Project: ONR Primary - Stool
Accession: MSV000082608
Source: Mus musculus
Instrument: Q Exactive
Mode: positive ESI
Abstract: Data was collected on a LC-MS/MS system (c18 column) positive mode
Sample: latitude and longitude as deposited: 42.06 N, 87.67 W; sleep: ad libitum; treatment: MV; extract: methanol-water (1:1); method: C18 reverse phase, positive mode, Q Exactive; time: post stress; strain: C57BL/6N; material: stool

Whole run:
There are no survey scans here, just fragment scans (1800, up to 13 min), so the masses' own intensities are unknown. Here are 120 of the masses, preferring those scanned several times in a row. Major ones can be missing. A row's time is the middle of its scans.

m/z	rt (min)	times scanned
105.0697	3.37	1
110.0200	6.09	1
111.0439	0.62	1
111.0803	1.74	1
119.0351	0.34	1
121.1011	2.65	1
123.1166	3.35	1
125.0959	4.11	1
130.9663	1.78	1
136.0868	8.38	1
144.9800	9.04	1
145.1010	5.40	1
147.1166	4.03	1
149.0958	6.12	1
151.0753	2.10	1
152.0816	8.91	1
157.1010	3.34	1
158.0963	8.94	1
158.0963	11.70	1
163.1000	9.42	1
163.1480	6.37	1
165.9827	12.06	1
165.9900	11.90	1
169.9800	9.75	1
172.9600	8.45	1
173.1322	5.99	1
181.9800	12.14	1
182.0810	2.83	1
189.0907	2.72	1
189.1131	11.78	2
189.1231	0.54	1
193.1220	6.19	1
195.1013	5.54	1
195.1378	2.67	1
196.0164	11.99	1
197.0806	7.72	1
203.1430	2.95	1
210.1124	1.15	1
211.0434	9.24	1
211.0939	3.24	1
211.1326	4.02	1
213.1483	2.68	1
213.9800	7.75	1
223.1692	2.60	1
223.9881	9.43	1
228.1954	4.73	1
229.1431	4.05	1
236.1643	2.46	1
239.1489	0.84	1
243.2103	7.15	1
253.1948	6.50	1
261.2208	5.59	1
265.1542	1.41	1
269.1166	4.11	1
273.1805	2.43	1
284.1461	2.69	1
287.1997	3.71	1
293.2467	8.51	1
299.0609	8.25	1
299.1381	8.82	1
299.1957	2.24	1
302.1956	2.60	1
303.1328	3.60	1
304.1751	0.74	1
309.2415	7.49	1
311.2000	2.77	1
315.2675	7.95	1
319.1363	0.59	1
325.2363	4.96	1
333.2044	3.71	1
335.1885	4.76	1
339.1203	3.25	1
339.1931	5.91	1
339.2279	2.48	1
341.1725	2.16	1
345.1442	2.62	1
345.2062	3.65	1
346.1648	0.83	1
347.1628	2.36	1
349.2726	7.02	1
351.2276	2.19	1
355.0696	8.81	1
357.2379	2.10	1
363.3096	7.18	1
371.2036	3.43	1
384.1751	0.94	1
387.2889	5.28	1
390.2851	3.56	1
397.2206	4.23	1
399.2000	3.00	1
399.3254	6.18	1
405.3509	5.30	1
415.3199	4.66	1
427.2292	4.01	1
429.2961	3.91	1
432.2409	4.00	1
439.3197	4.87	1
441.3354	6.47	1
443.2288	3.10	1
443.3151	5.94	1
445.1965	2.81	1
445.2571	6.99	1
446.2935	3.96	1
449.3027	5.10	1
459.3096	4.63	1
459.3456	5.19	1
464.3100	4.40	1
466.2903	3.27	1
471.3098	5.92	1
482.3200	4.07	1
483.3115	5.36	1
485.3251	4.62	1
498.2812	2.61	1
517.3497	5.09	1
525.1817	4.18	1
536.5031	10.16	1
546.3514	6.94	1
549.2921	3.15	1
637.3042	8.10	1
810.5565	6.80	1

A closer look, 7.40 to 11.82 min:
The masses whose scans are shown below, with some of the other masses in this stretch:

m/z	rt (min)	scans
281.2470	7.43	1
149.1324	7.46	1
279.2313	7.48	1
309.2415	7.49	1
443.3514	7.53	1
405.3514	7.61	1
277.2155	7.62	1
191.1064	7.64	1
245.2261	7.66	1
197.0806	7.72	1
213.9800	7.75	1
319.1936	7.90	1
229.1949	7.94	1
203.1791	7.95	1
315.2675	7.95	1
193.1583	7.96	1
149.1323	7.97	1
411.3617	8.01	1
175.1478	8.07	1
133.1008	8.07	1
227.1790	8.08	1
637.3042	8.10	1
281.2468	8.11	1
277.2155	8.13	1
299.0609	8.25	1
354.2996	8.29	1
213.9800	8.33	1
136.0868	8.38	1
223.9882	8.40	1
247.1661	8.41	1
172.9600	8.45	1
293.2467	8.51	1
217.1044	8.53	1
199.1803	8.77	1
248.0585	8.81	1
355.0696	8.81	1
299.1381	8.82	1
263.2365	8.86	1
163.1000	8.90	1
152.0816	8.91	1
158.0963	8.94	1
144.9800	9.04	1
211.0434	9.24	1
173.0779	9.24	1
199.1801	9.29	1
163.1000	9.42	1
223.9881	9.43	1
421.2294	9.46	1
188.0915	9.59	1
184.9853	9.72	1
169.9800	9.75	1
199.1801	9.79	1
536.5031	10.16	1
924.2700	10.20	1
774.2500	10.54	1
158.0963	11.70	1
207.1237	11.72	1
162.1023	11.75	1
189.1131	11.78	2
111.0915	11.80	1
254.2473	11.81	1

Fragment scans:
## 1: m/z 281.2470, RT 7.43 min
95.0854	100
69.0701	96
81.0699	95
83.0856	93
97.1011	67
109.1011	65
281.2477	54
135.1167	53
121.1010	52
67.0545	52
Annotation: Composition C18H33O2+; not identified further. (p = 1.00). Likely class: Fatty Acyls.
Annotated peaks:
281.2477 precursor
135.1167 C10H15+ (loss of C8H18O2)
121.1010 C9H13+ (loss of C9H20O2)
109.1011 C8H13+ (loss of C10H20O2)
97.1011 C7H13+ (loss of C11H20O2)
95.0854 C7H11+ (loss of C11H22O2)
83.0856 C6H11+ (loss of C12H22O2)
81.0699 C6H9+
69.0701 C5H9+
67.0545 C5H7+

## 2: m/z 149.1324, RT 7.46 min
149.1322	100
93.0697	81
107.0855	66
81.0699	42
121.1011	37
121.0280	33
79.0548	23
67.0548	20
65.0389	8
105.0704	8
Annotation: Composition C11H17+; not identified further. (p = 1.00).
Annotated peaks:
149.1322 precursor
121.1011 C9H13+ (loss of C2H4)
107.0855 C8H11+ (loss of C3H6)
105.0704 C8H9+ (loss of C3H8)
93.0697 C7H9+ (loss of C4H8)
81.0699 C6H9+ (loss of C5H8)
79.0548 C6H7+ (loss of C5H10)
67.0548 C5H7+ (loss of C6H10)
65.0389 C5H5+ (loss of C6H12)

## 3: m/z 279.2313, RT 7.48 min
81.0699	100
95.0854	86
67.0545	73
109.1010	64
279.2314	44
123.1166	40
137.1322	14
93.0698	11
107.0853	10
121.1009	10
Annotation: Composition C18H31O2+; not identified further. (p = 1.00). Likely class: Fatty Acyls.
Annotated peaks:
279.2314 precursor
137.1322 C10H17+ (loss of C8H14O2)
123.1166 C9H15+ (loss of C9H16O2)
121.1009 C9H13+ (loss of C9H18O2)
109.1010 C8H13+ (loss of C10H18O2)
107.0853 C8H11+ (loss of C10H20O2)
95.0854 C7H11+ (loss of C11H20O2)
93.0698 C7H9+ (loss of C11H22O2)
81.0699 C6H9+ (loss of C12H22O2)
67.0545 C5H7+

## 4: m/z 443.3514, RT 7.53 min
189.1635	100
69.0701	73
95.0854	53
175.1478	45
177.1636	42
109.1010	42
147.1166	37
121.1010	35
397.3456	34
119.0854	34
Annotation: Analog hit: Asiatic Acid | CC1CCC2(C(=O)O)CCC3(C)C(=CCC4C5(C)CC(O)C(O)C(C)(CO)C5CCC43C)C2C1C | [M+H-H2O]+ | delta -27.9949 | -CO. Ion formula C29H47O3+. Treat the relationship as a lead only.
Annotated peaks:
397.3456 C28H45O+ (loss of CH2O2)
189.1635 C14H21+
177.1636 C13H21+
175.1478 C13H19+
147.1166 C11H15+
121.1010 C9H13+
119.0854 C9H11+
109.1010 C8H13+
95.0854 C7H11+
69.0701 C5H9+

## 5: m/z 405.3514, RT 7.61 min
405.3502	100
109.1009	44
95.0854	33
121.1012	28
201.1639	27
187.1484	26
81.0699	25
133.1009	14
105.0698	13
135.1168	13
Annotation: Composition C30H45+; not identified further. (p = 0.98).
Annotated peaks:
405.3502 precursor
201.1639 C15H21+
187.1484 C14H19+
135.1168 C10H15+
133.1009 C10H13+
121.1012 C9H13+
109.1009 C8H13+
105.0698 C8H9+
95.0854 C7H11+
81.0699 C6H9+

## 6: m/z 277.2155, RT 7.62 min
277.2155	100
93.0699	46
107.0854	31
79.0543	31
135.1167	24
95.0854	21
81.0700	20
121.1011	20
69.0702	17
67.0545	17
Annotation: Composition C18H29O2+; not identified further. (p = 1.00).
Annotated peaks:
277.2155 precursor
135.1167 C10H15+ (loss of C8H14O2)
121.1011 C9H13+ (loss of C9H16O2)
107.0854 C8H11+ (loss of C10H18O2)
95.0854 C7H11+ (loss of C11H18O2)
93.0699 C7H9+ (loss of C11H20O2)
81.0700 C6H9+ (loss of C12H20O2)
79.0543 C6H7+ (loss of C12H22O2)
69.0702 C5H9+
67.0545 C5H7+

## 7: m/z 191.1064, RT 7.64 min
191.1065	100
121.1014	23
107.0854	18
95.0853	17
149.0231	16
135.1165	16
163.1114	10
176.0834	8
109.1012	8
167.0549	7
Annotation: Composition C12H15O2+; not identified further. (p = 1.00).
Annotated peaks:
191.1065 precursor
176.0834 C11H12O2+•
163.1114 C11H15O+ (loss of CO)
135.1165 C10H15+ (loss of C2O2)
121.1014 C9H13+ (loss of C3H2O2)
109.1012 C8H13+ (loss of C4H2O2)
107.0854 C8H11+ (loss of C4H4O2)
95.0853 C7H11+ (loss of C5H4O2)

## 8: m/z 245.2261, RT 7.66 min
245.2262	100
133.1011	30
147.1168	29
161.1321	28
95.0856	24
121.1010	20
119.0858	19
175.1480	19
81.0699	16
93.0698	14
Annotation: Composition C18H29+; not identified further. (p = 1.00).
Annotated peaks:
245.2262 precursor
175.1480 C13H19+ (loss of C5H10)
161.1321 C12H17+ (loss of C6H12)
147.1168 C11H15+ (loss of C7H14)
133.1011 C10H13+ (loss of C8H16)
121.1010 C9H13+ (loss of C9H16)
119.0858 C9H11+ (loss of C9H18)
95.0856 C7H11+ (loss of C11H18)
93.0698 C7H9+ (loss of C11H20)
81.0699 C6H9+ (loss of C12H20)

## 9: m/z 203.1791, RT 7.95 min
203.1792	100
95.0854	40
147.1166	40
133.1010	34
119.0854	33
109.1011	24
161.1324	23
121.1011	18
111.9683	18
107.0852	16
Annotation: Composition C15H23+; not identified further. (p = 1.00).
Annotated peaks:
203.1792 precursor
161.1324 C12H17+ (loss of C3H6)
147.1166 C11H15+ (loss of C4H8)
133.1010 C10H13+ (loss of C5H10)
121.1011 C9H13+ (loss of C6H10)
119.0854 C9H11+ (loss of C6H12)
109.1011 C8H13+ (loss of C7H10)
107.0852 C8H11+ (loss of C7H12)
95.0854 C7H11+ (loss of C8H12)

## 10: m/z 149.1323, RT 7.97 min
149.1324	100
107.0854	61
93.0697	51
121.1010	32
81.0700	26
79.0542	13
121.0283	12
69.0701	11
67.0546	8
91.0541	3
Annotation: Composition C11H17+; not identified further. (p = 1.00).
Annotated peaks:
149.1324 precursor
121.1010 C9H13+ (loss of C2H4)
107.0854 C8H11+ (loss of C3H6)
93.0697 C7H9+ (loss of C4H8)
91.0541 C7H7+ (loss of C4H10)
81.0700 C6H9+ (loss of C5H8)
79.0542 C6H7+ (loss of C5H10)
69.0701 C5H9+ (loss of C6H8)
67.0546 C5H7+ (loss of C6H10)

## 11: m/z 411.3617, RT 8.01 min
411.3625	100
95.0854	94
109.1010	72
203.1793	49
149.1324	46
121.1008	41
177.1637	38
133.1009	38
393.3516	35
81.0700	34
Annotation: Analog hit: Soyaspongenol C | CC1(C)C=CC2(C)CCC3(C)C(=CCC4C5(C)CCC(O)C(C)(CO)C5CCC43C)C2C1 | [M+H]+ | delta -30.0106 | -CH2O. Likely C29H46O, observed as [M+H]+. The link is tentative.
Annotated peaks:
411.3625 precursor
393.3516 C29H45+ (loss of H2O)
203.1793 C15H23+
177.1637 C13H21+
149.1324 C11H17+
133.1009 C10H13+
121.1008 C9H13+
109.1010 C8H13+
95.0854 C7H11+
81.0700 C6H9+

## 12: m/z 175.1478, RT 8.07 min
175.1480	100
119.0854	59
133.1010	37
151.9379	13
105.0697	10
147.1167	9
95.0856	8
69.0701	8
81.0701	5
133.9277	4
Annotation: Composition C13H19+; not identified further. (p = 1.00).
Ranked candidates for C13H20O [M+H-H2O]+:
2,5,5-trimethyl-1,3,6,7-tetrahydronaphthalen-2-ol, CC1(O)CC=C2C(=CCCC2(C)C)C1, p=0.12
CC1=CC2=CC(O)CC(C)(C)C2CC1 (in silico), p=0.03
other, p=0.85
Annotated peaks:
175.1480 precursor
147.1167 C11H15+ (loss of C2H4)
133.1010 C10H13+ (loss of C3H6)
119.0854 C9H11+ (loss of C4H8)
105.0697 C8H9+ (loss of C5H10)
95.0856 C7H11+ (loss of C6H8)
81.0701 C6H9+ (loss of C7H10)
69.0701 C5H9+ (loss of C8H10)

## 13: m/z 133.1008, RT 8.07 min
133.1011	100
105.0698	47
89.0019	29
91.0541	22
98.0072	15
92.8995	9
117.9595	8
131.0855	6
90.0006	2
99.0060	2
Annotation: Composition C10H13+; not identified further. (p = 1.00).
Annotated peaks:
133.1011 precursor
105.0698 C8H9+ (loss of C2H4)
91.0541 C7H7+ (loss of C3H6)

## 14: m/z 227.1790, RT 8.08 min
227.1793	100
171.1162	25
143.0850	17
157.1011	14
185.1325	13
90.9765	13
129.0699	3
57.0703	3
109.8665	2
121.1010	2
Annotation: Composition C17H23+; not identified further. (p = 1.00).
Annotated peaks:
227.1793 precursor
185.1325 C14H17+ (loss of C3H6)
171.1162 C13H15+ (loss of C4H8)
157.1011 C12H13+ (loss of C5H10)
143.0850 C11H11+ (loss of C6H12)
129.0699 C10H9+ (loss of C7H14)
121.1010 C9H13+ (loss of C8H10)
57.0703 C4H9+ (loss of C13H14)

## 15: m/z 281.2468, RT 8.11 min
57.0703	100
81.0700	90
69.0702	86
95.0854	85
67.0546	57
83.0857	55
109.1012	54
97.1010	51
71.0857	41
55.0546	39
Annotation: Composition C18H33O2+; not identified further. (p = 1.00). Likely class: Fatty Acyls.
Annotated peaks:
109.1012 C8H13+ (loss of C10H20O2)
97.1010 C7H13+ (loss of C11H20O2)
95.0854 C7H11+ (loss of C11H22O2)
83.0857 C6H11+ (loss of C12H22O2)
81.0700 C6H9+
71.0857 C5H11+
69.0702 C5H9+
67.0546 C5H7+
57.0703 C4H9+
55.0546 C4H7+

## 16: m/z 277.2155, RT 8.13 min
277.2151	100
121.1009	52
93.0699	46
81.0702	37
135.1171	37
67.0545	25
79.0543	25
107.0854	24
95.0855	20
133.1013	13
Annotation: Composition C18H29O2+; not identified further. (p = 1.00). Likely class: Fatty Acyls.
Annotated peaks:
277.2151 precursor
135.1171 C10H15+ (loss of C8H14O2)
133.1013 C10H13+ (loss of C8H16O2)
121.1009 C9H13+ (loss of C9H16O2)
107.0854 C8H11+ (loss of C10H18O2)
95.0855 C7H11+ (loss of C11H18O2)
93.0699 C7H9+ (loss of C11H20O2)
81.0702 C6H9+ (loss of C12H20O2)
79.0543 C6H7+ (loss of C12H22O2)
67.0545 C5H7+

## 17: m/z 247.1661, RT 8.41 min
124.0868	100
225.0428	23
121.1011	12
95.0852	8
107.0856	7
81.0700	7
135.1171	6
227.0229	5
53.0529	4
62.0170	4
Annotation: Composition C12H19N6+; not identified further. (p = 0.98).
Annotated peaks:
124.0868 C6H10N3+ (loss of C6H9N3)
107.0856 C8H11+ (loss of C4H8N6)
95.0852 C7H11+ (loss of C5H8N6)
81.0700 C6H9+ (loss of C6H10N6)

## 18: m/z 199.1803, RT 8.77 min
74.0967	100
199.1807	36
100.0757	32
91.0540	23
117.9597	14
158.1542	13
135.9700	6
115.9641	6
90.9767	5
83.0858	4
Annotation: Likely formula C11H22N2O ([M+H]+, ion C11H23N2O+). (p = 0.95). Likely class: Organic carbonic acids and derivatives.
Ranked candidates for C11H22N2O [M+H]+:
3-cyclohexyl-1,1-diethylurea, CCN(CC)C(=O)NC1CCCCC1, p=0.38
other, p=0.62
Annotated peaks:
199.1807 precursor
158.1542 C9H20NO+ (loss of C2H3N)
100.0757 C5H10NO+ (loss of C6H13N)
91.0540 C7H7+
74.0967 C4H12N+ (loss of C7H11NO)

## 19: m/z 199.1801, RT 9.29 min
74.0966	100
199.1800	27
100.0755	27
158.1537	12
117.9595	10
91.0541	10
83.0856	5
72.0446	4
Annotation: Likely formula C11H22N2O ([M+H]+, ion C11H23N2O+). (p = 0.97). Likely class: Organic carbonic acids and derivatives.
Ranked candidates for C11H22N2O [M+H]+:
3-cyclohexyl-1,1-diethylurea, CCN(CC)C(=O)NC1CCCCC1, p=0.35
other, p=0.65
Annotated peaks:
199.1800 precursor
158.1537 C9H20NO+ (loss of C2H3N)
100.0755 C5H10NO+ (loss of C6H13N)
91.0541 C7H7+
83.0856 C6H11+ (loss of C5H12N2O)
74.0966 C4H12N+ (loss of C7H11NO)
72.0446 C3H6NO+ (loss of C8H17N)

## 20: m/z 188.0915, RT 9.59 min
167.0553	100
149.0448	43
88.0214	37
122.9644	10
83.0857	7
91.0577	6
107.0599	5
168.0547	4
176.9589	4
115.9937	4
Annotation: Reads as siloxane background ion. (p = 0.95)

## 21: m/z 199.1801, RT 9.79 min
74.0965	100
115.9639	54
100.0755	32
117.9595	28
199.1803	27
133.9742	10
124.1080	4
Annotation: Likely formula C11H22N2O ([M+H]+, ion C11H23N2O+). (p = 0.95). Likely class: Organic carbonic acids and derivatives.
Ranked candidates for C11H22N2O [M+H]+:
3-cyclohexyl-1,1-diethylurea, CCN(CC)C(=O)NC1CCCCC1, p=0.19
other, p=0.81
Annotated peaks:
199.1803 precursor
100.0755 C5H10NO+ (loss of C6H13N)
74.0965 C4H12N+ (loss of C7H11NO)

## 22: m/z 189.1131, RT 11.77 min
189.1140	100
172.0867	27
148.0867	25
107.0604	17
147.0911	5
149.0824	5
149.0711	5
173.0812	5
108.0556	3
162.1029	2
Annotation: Composition C10H13N4+; not identified further. (p = 1.00).
Annotated peaks:
189.1140 precursor
173.0812 C9H9N4+ (loss of CH4)
172.0867 C10H10N3+ (loss of NH3)
162.1029 C9H12N3+ (loss of HCN)
149.0824 C7H9N4+ (loss of C3H4)
148.0867 C8H10N3+ (loss of C2H3N)
147.0911 C9H11N2+ (loss of CH2N2)
108.0556 C5H6N3+ (loss of C5H7N)
107.0604 C6H7N2+ (loss of C4H6N2)

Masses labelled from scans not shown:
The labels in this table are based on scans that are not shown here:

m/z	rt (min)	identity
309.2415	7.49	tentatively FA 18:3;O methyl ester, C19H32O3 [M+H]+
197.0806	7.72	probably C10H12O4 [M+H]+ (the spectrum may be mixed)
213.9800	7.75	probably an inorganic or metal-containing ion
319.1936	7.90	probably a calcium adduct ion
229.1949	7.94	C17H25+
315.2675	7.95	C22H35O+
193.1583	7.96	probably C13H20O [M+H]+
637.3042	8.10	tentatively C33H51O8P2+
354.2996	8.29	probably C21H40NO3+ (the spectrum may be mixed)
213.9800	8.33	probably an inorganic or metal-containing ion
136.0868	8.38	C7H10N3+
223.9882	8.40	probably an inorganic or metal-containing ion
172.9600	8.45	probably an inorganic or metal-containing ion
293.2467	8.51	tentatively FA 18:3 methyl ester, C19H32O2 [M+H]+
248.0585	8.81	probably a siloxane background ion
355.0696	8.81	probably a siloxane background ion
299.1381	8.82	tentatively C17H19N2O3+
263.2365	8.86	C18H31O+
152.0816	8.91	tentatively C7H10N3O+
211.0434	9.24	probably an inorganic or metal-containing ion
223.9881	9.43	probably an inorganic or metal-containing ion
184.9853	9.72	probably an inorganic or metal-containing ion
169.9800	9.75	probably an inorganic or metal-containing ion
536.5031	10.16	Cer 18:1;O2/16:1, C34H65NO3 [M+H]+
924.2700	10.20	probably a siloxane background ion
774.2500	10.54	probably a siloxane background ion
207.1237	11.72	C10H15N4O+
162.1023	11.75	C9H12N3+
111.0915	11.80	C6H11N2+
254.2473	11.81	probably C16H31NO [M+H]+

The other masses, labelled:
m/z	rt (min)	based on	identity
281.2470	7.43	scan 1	C18H33O2+
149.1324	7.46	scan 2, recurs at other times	C11H17+ (perhaps background, or a peak's tail)
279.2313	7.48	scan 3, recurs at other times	C18H31O2+ (perhaps background, or a peak's tail)
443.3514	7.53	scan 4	C29H47O3+
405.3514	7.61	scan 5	C30H45+
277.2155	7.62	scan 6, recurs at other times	C18H29O2+ (perhaps background, or a peak's tail)
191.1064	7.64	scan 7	C12H15O2+
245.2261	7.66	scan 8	C18H29+
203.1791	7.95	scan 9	C15H23+
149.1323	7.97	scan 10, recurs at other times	C11H17+ (perhaps background, or a peak's tail)
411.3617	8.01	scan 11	probably C29H46O [M+H]+
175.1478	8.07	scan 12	C13H19+
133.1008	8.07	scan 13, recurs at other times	C10H13+ (perhaps background, or a peak's tail)
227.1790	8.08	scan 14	C17H23+
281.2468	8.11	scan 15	C18H33O2+
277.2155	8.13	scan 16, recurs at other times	C18H29O2+ (perhaps background, or a peak's tail)
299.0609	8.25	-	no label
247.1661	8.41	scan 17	C12H19N6+
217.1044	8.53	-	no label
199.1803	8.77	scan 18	probably C11H22N2O [M+H]+
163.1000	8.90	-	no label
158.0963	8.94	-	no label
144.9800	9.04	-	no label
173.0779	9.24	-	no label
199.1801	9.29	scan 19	probably C11H22N2O [M+H]+
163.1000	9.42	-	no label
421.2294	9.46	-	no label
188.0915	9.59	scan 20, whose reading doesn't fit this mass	no label
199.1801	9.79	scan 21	probably C11H22N2O [M+H]+
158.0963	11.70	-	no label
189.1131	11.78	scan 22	C10H13N4+